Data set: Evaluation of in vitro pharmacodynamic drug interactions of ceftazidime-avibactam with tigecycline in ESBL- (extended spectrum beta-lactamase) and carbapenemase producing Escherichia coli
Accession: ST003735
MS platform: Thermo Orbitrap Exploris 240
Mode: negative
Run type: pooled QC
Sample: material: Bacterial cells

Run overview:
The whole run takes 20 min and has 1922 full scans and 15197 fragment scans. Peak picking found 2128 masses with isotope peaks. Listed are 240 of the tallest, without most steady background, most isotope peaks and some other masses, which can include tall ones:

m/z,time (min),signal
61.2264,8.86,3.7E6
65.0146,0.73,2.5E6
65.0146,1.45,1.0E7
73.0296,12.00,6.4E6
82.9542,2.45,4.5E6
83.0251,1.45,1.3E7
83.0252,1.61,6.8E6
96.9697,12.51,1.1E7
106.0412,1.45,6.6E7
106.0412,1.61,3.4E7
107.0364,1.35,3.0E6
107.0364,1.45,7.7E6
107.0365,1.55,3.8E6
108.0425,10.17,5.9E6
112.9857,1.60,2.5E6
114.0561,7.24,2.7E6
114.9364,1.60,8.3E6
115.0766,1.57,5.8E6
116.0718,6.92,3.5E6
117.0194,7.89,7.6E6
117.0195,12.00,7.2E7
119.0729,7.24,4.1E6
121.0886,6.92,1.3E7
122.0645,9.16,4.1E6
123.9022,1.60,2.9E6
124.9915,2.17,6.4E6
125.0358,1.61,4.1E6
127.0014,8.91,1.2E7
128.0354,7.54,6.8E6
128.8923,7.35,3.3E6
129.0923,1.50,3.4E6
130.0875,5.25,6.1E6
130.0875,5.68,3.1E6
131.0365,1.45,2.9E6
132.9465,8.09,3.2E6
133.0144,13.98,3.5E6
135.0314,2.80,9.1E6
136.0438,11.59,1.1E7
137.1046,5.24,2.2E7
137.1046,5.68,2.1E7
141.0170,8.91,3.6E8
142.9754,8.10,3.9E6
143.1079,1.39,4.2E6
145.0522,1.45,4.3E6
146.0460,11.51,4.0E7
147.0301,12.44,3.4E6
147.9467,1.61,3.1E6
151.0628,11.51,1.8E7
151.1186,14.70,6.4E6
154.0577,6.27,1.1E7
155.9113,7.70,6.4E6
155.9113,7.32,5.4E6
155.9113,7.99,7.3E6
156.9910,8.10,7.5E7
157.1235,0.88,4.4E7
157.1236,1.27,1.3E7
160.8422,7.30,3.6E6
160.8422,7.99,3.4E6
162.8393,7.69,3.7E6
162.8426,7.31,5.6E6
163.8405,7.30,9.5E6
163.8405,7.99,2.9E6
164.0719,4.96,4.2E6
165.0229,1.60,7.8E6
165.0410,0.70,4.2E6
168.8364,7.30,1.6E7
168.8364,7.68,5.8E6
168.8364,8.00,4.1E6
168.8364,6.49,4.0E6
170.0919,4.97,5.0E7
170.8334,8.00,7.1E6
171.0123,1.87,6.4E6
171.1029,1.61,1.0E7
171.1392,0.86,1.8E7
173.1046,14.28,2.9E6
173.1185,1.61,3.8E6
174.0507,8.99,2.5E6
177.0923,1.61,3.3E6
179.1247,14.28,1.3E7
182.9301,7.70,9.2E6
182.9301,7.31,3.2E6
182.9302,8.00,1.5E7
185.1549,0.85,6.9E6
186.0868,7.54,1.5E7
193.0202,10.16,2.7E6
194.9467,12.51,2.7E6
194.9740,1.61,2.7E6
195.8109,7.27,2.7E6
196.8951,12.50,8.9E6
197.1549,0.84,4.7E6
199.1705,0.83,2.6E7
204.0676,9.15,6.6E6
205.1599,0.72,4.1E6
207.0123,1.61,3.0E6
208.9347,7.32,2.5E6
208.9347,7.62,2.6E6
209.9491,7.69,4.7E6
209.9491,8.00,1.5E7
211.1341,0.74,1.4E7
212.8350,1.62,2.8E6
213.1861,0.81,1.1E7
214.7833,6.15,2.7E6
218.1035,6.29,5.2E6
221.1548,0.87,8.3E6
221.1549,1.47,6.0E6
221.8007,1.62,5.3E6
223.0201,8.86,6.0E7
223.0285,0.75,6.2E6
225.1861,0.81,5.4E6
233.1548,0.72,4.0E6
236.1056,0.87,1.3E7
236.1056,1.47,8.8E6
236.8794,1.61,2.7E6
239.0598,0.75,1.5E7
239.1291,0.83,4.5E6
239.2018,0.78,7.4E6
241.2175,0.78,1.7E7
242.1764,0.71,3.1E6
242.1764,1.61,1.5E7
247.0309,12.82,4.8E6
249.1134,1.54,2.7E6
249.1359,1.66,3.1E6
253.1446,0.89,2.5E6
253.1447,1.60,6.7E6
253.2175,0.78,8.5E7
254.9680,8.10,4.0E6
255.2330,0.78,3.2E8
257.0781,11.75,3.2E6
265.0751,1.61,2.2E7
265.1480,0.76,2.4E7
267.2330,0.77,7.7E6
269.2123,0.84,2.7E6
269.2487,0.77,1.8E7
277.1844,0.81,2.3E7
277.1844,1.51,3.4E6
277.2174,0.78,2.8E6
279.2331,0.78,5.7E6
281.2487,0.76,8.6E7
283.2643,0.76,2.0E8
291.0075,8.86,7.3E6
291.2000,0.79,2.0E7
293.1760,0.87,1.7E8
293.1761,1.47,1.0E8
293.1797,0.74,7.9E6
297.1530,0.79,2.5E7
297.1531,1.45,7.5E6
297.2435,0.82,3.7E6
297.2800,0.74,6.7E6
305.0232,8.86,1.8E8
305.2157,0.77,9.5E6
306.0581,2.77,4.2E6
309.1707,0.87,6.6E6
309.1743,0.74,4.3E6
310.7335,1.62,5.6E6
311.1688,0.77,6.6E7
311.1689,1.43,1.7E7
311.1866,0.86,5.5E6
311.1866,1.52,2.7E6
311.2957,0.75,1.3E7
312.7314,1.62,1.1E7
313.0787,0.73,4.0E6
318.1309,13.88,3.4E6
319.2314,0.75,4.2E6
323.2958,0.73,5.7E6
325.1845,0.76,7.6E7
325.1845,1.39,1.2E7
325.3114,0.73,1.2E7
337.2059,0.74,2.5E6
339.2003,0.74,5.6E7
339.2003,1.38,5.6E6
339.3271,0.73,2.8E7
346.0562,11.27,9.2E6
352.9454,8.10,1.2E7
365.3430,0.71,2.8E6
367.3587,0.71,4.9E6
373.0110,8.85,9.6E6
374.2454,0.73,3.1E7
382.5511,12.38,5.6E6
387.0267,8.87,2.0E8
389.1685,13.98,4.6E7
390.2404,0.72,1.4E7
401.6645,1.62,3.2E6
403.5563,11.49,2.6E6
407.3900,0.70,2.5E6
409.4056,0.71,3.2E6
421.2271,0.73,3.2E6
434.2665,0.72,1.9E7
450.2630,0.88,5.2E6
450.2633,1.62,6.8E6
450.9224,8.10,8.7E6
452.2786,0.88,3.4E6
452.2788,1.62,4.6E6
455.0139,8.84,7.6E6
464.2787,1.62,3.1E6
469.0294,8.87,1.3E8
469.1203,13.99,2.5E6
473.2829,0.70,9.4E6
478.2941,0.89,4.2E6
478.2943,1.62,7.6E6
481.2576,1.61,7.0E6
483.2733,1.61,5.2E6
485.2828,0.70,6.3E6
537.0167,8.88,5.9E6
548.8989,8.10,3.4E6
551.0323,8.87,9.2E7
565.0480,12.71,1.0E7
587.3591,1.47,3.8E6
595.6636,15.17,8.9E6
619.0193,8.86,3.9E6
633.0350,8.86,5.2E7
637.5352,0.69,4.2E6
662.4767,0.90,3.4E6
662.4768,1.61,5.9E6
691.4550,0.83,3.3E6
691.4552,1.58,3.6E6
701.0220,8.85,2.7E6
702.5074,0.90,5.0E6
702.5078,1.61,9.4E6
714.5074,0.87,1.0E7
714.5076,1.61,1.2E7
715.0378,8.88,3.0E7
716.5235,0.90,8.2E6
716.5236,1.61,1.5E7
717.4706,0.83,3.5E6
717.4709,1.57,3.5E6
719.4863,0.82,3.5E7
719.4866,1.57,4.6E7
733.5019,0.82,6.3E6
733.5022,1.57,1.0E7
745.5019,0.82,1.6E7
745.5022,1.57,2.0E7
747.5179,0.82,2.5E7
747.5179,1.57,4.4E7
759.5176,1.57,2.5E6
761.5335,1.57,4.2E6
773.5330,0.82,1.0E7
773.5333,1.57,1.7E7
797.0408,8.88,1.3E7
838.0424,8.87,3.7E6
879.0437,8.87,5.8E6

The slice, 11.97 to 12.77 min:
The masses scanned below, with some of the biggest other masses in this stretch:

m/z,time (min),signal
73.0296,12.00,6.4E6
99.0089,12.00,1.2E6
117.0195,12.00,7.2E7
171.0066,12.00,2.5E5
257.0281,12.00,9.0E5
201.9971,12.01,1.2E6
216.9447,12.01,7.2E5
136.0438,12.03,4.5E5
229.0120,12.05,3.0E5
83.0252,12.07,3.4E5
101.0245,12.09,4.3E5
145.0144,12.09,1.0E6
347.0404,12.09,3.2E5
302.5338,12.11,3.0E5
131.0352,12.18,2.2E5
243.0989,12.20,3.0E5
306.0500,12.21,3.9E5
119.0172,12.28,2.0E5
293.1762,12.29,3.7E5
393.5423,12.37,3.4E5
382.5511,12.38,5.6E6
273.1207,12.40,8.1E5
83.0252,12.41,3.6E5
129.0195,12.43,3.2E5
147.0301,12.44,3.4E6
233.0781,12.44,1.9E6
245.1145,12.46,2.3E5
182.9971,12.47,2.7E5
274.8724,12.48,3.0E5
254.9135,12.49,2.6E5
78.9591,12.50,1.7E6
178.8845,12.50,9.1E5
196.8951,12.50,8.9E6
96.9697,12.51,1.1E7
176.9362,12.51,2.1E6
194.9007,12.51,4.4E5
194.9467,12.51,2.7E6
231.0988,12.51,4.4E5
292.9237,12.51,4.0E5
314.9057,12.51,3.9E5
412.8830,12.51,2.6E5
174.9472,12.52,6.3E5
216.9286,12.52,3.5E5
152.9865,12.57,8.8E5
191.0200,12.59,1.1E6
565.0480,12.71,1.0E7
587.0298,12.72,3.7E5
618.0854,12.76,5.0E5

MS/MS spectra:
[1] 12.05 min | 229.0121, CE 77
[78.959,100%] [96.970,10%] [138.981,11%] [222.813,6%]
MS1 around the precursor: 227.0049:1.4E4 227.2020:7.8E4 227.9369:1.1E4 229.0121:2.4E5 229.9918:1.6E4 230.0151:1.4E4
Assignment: C5H10O8P-; most likely C5H11O8P as [M-H]-. No structure assigned.
Peak assignments: m/z 138.981 C2H4O5P-; m/z 96.970 H2O4P-; m/z 78.959 O3P-

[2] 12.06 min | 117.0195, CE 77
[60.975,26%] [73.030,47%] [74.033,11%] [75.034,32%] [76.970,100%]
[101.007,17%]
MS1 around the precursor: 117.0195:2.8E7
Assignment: C4H5O4-; most likely C4H6O4 as [M-H]-. No structure assigned. Much of the strong signal is not assigned to this ion.

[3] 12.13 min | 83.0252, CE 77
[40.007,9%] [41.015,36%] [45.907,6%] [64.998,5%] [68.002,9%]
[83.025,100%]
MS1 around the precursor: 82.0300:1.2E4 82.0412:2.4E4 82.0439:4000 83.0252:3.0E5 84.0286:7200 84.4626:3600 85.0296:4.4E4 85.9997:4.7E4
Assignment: C3H3N2O-; most likely C3H4N2O as [M-H]-. No structure assigned.
Peak assignments: m/z 83.025 C3H3N2O- (precursor); m/z 68.002 C2N2O-•
Candidates for C3H4N2O [M-H]-, with the chance of each: N-cyanoacetamide, CC(=O)NC#N: 43%; not listed: 57%

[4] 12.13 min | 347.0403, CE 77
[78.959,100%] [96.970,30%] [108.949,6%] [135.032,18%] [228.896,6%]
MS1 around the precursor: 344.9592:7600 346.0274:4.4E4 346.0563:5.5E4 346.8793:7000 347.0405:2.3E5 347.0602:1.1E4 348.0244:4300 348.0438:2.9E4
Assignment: Best structure, with high confidence: Inosine-5'-monophosphate, O=c1nc[nH]c2c1ncn2C1OC(COP(=O)(O)O)C(O)C1O (C10H13N4O8P, [M-H]-). Likely class: Purine nucleotides.
Peak assignments: m/z 135.032 C5H3N4O- (piece *n1cnc2c(=O)nc[nH]c21); m/z 96.970 H2O4P- dihydrogen phosphate; m/z 78.959 O3P- metaphosphate
Candidates for C10H13N4O8P [M-H]-, with the chance of each: Inosine-5'-monophosphate, O=c1nc[nH]c2c1ncn2C1OC(COP(=O)(O)O)C(O)C1O: 91%; not listed: 9%

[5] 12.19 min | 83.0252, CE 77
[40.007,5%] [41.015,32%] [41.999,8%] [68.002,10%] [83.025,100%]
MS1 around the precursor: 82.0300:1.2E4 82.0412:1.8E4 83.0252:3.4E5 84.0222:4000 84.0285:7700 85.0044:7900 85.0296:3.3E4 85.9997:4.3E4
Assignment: C3H3N2O-; most likely C3H4N2O as [M-H]-. No structure assigned.
Peak assignments: m/z 83.025 C3H3N2O- (precursor); m/z 68.002 C2N2O-•; m/z 41.999 CNO-
Candidates for C3H4N2O [M-H]-, with the chance of each: N-cyanoacetamide, CC(=O)NC#N: 43%; not listed: 57%

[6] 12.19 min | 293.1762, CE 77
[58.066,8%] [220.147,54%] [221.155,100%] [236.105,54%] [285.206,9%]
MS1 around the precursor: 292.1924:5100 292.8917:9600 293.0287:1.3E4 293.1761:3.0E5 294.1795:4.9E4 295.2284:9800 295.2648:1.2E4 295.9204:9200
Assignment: Ion formula C17H25O4-; adduct and structure open. Likely class: Prenol lipids.
Peak assignments: m/z 236.105 C13H16O4-•; m/z 221.155 C14H21O2-; m/z 220.147 C14H20O2-•

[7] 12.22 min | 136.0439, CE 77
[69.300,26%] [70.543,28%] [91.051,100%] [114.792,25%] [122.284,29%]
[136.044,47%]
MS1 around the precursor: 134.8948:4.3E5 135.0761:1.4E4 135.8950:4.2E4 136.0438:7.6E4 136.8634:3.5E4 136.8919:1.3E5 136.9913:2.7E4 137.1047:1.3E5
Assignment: Best ion formula, uncertain: C4H10NO2S-. This scan alone may not settle the call. Much of the strong signal is not assigned to this ion.

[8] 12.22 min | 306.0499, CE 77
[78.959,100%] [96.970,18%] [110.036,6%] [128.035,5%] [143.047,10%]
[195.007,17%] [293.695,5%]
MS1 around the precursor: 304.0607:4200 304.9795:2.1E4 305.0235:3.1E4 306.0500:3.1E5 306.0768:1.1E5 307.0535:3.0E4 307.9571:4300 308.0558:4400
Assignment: Best structure, with high confidence: 2'-deoxycytidine 5'-monophosphate, Nc1ccn(C2CC(O)C(COP(=O)(O)O)O2)c(=O)n1 (C9H14N3O7P, [M-H]-). Likely class: Pyrimidine nucleotides.
Peak assignments: m/z 195.007 C5H8O6P- (piece *C1CC(O)C(COP(=O)(O)O)O1); m/z 143.047 C5H7N2O3-; m/z 128.035 C5H6NO3-; m/z 110.036 C4H4N3O- (piece *n1ccc(N)nc1=O); m/z 96.970 H2O4P- dihydrogen phosphate; m/z 78.959 O3P- metaphosphate
Candidates for C9H14N3O7P [M-H]-, with the chance of each: 2'-deoxycytidine 5'-monophosphate, Nc1ccn(C2CC(O)C(COP(=O)(O)O)O2)c(=O)n1: 93%; not listed: 7%

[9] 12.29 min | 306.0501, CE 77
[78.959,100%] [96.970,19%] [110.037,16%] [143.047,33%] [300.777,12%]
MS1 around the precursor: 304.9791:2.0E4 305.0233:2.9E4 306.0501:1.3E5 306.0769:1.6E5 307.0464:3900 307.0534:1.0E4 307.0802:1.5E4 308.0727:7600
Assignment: Best structure, with high confidence: 2'-deoxycytidine 5'-monophosphate, Nc1ccn(C2CC(O)C(COP(=O)(O)O)O2)c(=O)n1 (C9H14N3O7P, [M-H]-). Likely class: Pyrimidine nucleotides.
Peak assignments: m/z 143.047 C5H7N2O3-; m/z 110.037 C4H4N3O- (piece *n1ccc(N)nc1=O); m/z 96.970 H2O4P- dihydrogen phosphate; m/z 78.959 O3P- metaphosphate
Candidates for C9H14N3O7P [M-H]-, with the chance of each: 2'-deoxycytidine 5'-monophosphate, Nc1ccn(C2CC(O)C(COP(=O)(O)O)O2)c(=O)n1: 91%; not listed: 9%

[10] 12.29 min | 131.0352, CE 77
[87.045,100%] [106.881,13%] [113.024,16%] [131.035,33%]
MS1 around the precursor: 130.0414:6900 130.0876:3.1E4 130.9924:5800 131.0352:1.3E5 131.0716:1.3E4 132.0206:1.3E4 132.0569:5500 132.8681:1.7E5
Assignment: Ion formula C5H7O4-; adduct and structure open.
Peak assignments: m/z 131.035 C5H7O4- (precursor); m/z 113.024 C5H5O3-; m/z 87.045 C4H7O2-

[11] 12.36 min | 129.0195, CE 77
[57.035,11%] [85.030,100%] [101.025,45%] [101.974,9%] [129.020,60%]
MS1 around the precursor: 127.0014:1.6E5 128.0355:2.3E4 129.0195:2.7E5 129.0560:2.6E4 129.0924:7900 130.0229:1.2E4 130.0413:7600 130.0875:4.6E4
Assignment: C5H5O4-; most likely C5H6O4 as [M-H]-. No structure assigned.
Peak assignments: m/z 129.020 C5H5O4- (precursor); m/z 101.025 C4H5O3-; m/z 85.030 C4H5O2-; m/z 57.035 C3H5O-
Candidates for C5H6O4 [M-H]-, with the chance of each: 2,5-dioxopentanoic acid, O=CCCC(=O)C(=O)O: 28%; O=C1CCC(C(=O)O)O1: 4%; not listed: 68%

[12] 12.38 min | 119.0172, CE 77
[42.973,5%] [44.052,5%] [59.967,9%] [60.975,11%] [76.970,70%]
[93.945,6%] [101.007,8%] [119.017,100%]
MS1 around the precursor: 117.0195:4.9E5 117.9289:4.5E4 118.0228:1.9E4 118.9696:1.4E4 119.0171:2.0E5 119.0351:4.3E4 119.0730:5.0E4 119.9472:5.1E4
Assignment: Best ion formula, uncertain: C4H7O2S-. Likely class: Sulfonyls.
Peak assignments: m/z 119.017 C4H7O2S- (precursor); m/z 101.007 C4H5OS-; m/z 76.970 CHO2S-; m/z 60.975 CHOS-

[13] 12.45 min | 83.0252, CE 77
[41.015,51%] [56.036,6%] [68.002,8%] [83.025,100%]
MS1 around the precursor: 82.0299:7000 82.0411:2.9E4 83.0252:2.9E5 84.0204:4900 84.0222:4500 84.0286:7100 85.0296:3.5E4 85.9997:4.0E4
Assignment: C3H3N2O-; most likely C3H4N2O as [M-H]-. No structure assigned.
Peak assignments: m/z 83.025 C3H3N2O- (precursor); m/z 68.002 C2N2O-•
Candidates for C3H4N2O [M-H]-, with the chance of each: N-cyanoacetamide, CC(=O)NC#N: 36%; not listed: 64%

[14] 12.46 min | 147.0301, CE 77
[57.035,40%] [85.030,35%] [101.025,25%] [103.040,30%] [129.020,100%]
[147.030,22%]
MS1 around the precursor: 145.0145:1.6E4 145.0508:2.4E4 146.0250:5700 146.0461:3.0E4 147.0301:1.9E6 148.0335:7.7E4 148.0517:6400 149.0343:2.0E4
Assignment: 2-Hydroxyglutaric acid, C5H8O5, [M-H]-, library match (level 2). SMILES OC(CCC(=O)O)C(=O)O Could also be 3-Hydroxyglutaric acid (O=C(O)CC(O)CC(=O)O). (Organic acids and derivatives / Hydroxy acids and derivatives).
Peak assignments: m/z 147.030 C5H7O5- (precursor); m/z 129.020 C5H5O4-; m/z 103.040 C4H7O3-; m/z 101.025 C4H5O3-; m/z 85.030 C4H5O2-; m/z 57.035 C3H5O-

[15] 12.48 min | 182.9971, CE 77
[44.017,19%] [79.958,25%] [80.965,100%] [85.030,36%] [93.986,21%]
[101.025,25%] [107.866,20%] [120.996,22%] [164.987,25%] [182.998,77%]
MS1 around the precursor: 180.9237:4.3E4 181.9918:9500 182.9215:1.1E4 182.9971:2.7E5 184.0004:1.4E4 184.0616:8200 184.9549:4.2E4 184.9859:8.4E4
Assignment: Ion formula C4H7O6S-; adduct and structure open.
Peak assignments: m/z 182.998 C4H7O6S- (precursor); m/z 164.987 C4H5O5S-; m/z 120.996 C3H5O3S-; m/z 101.025 C4H5O3-; m/z 85.030 C4H5O2-; m/z 80.965 HO3S-

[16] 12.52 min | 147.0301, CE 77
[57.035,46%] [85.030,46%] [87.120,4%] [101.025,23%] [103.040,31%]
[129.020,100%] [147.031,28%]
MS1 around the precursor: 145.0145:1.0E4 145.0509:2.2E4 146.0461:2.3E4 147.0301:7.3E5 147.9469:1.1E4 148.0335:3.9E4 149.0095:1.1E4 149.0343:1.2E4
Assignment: Level 2: 2-Hydroxyglutaric acid | C5H8O5 | [M-H]- | O=C(O)CCC(O)C(=O)O The isomer 3-Hydroxyglutaric acid (O=C(O)CC(O)CC(=O)O) fits about as well. Belongs to Organic acids and derivatives / Hydroxy acids and derivatives.
Peak assignments: m/z 147.031 C5H7O5- (precursor); m/z 129.020 C5H5O4-; m/z 103.040 C4H7O3-; m/z 101.025 C4H5O3-; m/z 85.030 C4H5O2-; m/z 57.035 C3H5O-

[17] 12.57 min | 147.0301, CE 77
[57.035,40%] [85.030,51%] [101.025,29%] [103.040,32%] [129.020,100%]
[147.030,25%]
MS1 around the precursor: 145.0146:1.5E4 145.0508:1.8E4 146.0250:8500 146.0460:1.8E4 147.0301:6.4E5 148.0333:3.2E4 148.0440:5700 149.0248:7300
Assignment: C5H8O5, seen as [M-H]-. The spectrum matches 2-Hydroxyglutaric acid, C(CC(=O)O)C(O)C(=O)O (MSI level 2). Ambiguous: 3-Hydroxyglutaric acid (O=C(O)CC(O)CC(=O)O) fits too. Belongs to Organic acids and derivatives / Hydroxy acids and derivatives.
Peak assignments: m/z 147.030 C5H7O5- (precursor); m/z 129.020 C5H5O4-; m/z 103.040 C4H7O3-; m/z 101.025 C4H5O3-; m/z 85.030 C4H5O2-; m/z 57.035 C3H5O-

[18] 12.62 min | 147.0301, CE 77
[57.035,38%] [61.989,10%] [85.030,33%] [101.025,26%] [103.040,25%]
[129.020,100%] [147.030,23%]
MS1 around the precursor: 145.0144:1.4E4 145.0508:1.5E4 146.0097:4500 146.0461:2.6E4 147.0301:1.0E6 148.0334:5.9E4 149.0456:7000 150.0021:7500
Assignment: [M-H]- of 2-Hydroxyglutaric acid (C5H8O5); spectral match. O=C(O)CCC(O)C(=O)O The isomer 3-Hydroxyglutaric acid (O=C(O)CC(O)CC(=O)O) fits about as well. (Organic acids and derivatives / Hydroxy acids and derivatives).
Peak assignments: m/z 147.030 C5H7O5- (precursor); m/z 129.020 C5H5O4-; m/z 103.040 C4H7O3-; m/z 101.025 C4H5O3-; m/z 85.030 C4H5O2-; m/z 57.035 C3H5O-

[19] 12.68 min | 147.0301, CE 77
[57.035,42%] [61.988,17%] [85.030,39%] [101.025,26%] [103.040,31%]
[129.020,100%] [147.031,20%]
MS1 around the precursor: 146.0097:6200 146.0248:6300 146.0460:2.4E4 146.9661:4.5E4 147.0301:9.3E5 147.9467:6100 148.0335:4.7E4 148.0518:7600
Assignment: Level 2: 2-Hydroxyglutaric acid | C5H8O5 | [M-H]- | O=C(O)CCC(O)C(=O)O Ambiguous: 3-Hydroxyglutaric acid (O=C(O)CC(O)CC(=O)O) fits too. Belongs to Organic acids and derivatives > Hydroxy acids and derivatives.
Peak assignments: m/z 147.031 C5H7O5- (precursor); m/z 129.020 C5H5O4-; m/z 103.040 C4H7O3-; m/z 101.025 C4H5O3-; m/z 85.030 C4H5O2-; m/z 57.035 C3H5O-

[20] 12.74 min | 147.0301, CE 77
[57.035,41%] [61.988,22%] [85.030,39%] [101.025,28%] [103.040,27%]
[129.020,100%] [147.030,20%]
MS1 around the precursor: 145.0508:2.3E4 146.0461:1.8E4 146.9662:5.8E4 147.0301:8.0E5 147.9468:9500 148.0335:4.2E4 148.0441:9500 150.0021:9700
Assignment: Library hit: 2-Hydroxyglutaric acid; C5H8O5; [M-H]-; O=C(O)CCC(O)C(=O)O. The spectrum does not separate it from 3-Hydroxyglutaric acid (O=C(O)CC(O)CC(=O)O). (Organic acids and derivatives > Hydroxy acids and derivatives).
Peak assignments: m/z 147.030 C5H7O5- (precursor); m/z 129.020 C5H5O4-; m/z 103.040 C4H7O3-; m/z 101.025 C4H5O3-; m/z 85.030 C4H5O2-; m/z 57.035 C3H5O-

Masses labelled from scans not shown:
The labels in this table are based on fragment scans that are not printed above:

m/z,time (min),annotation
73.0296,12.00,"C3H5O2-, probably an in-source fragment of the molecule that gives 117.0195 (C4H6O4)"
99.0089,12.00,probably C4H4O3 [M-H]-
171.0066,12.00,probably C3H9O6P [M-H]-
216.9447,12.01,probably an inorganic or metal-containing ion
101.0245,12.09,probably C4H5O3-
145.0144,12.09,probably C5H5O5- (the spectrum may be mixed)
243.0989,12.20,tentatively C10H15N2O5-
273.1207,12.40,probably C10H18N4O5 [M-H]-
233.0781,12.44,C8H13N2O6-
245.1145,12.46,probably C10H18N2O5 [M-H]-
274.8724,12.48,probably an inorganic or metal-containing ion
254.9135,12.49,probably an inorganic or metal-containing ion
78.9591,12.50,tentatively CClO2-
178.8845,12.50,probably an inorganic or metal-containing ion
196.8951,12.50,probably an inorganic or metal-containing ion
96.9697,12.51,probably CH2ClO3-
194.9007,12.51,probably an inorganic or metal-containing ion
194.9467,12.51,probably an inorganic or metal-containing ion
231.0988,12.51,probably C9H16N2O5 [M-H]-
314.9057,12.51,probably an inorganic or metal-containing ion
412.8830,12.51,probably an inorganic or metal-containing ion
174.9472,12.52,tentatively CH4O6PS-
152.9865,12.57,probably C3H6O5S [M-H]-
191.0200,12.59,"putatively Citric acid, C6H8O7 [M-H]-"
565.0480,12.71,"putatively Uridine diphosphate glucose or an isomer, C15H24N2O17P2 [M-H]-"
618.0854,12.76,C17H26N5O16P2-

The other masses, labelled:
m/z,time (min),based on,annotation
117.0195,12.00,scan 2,probably C4H6O4 [M-H]- (the spectrum may be mixed)
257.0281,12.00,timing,probably [2M+Na-2H]- of the molecule that gives 117.0195 (C4H6O4)
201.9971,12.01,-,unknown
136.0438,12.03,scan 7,tentatively C4H10NO2S- (the spectrum may be mixed)
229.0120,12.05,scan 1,probably C5H11O8P [M-H]-
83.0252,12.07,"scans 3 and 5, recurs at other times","probably C3H4N2O [M-H]- (perhaps background, or a peak's tail)"
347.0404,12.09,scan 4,"Inosine-5'-monophosphate, C10H13N4O8P [M-H]-"
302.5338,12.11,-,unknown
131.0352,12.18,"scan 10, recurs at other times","C5H7O4- (perhaps background, or a peak's tail)"
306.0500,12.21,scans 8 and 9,"2'-deoxycytidine 5'-monophosphate, C9H14N3O7P [M-H]-"
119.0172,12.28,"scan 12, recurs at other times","tentatively C4H7O2S- (perhaps background, or a peak's tail)"
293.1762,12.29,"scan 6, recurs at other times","C17H25O4- (perhaps background, or a peak's tail)"
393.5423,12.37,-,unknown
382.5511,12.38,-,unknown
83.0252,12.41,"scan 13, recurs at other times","probably C3H4N2O [M-H]- (perhaps background, or a peak's tail)"
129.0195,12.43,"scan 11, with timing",probably [M-H-H2O]- of the molecule that gives 147.0301 (putatively 2-Hydroxyglutaric acid or an isomer)
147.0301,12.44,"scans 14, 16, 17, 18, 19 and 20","putatively 2-Hydroxyglutaric acid or an isomer, C5H8O5 [M-H]-"
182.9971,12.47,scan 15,C4H7O6S-
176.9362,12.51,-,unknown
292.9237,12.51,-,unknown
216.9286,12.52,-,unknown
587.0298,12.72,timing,probably [M+Na-2H]- of the molecule that gives 565.0480 (putatively Uridine diphosphate glucose or an isomer)

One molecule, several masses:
- At 12.00 min, 3 masses probably come from one molecule, C4H6O4: 117.0195 [M-H]-, 257.0281 [2M+Na-2H]- and 73.0296 fragment.
- At 12.44 min, 2 masses probably come from one molecule, putatively 2-Hydroxyglutaric acid or an isomer (C5H8O5): 147.0301 [M-H]- and 129.0195 [M-H-H2O]-.
- At 12.71 min, 2 masses probably come from one molecule, putatively Uridine diphosphate glucose or an isomer (C15H24N2O17P2): 565.0480 [M-H]- and 587.0298 [M+Na-2H]-.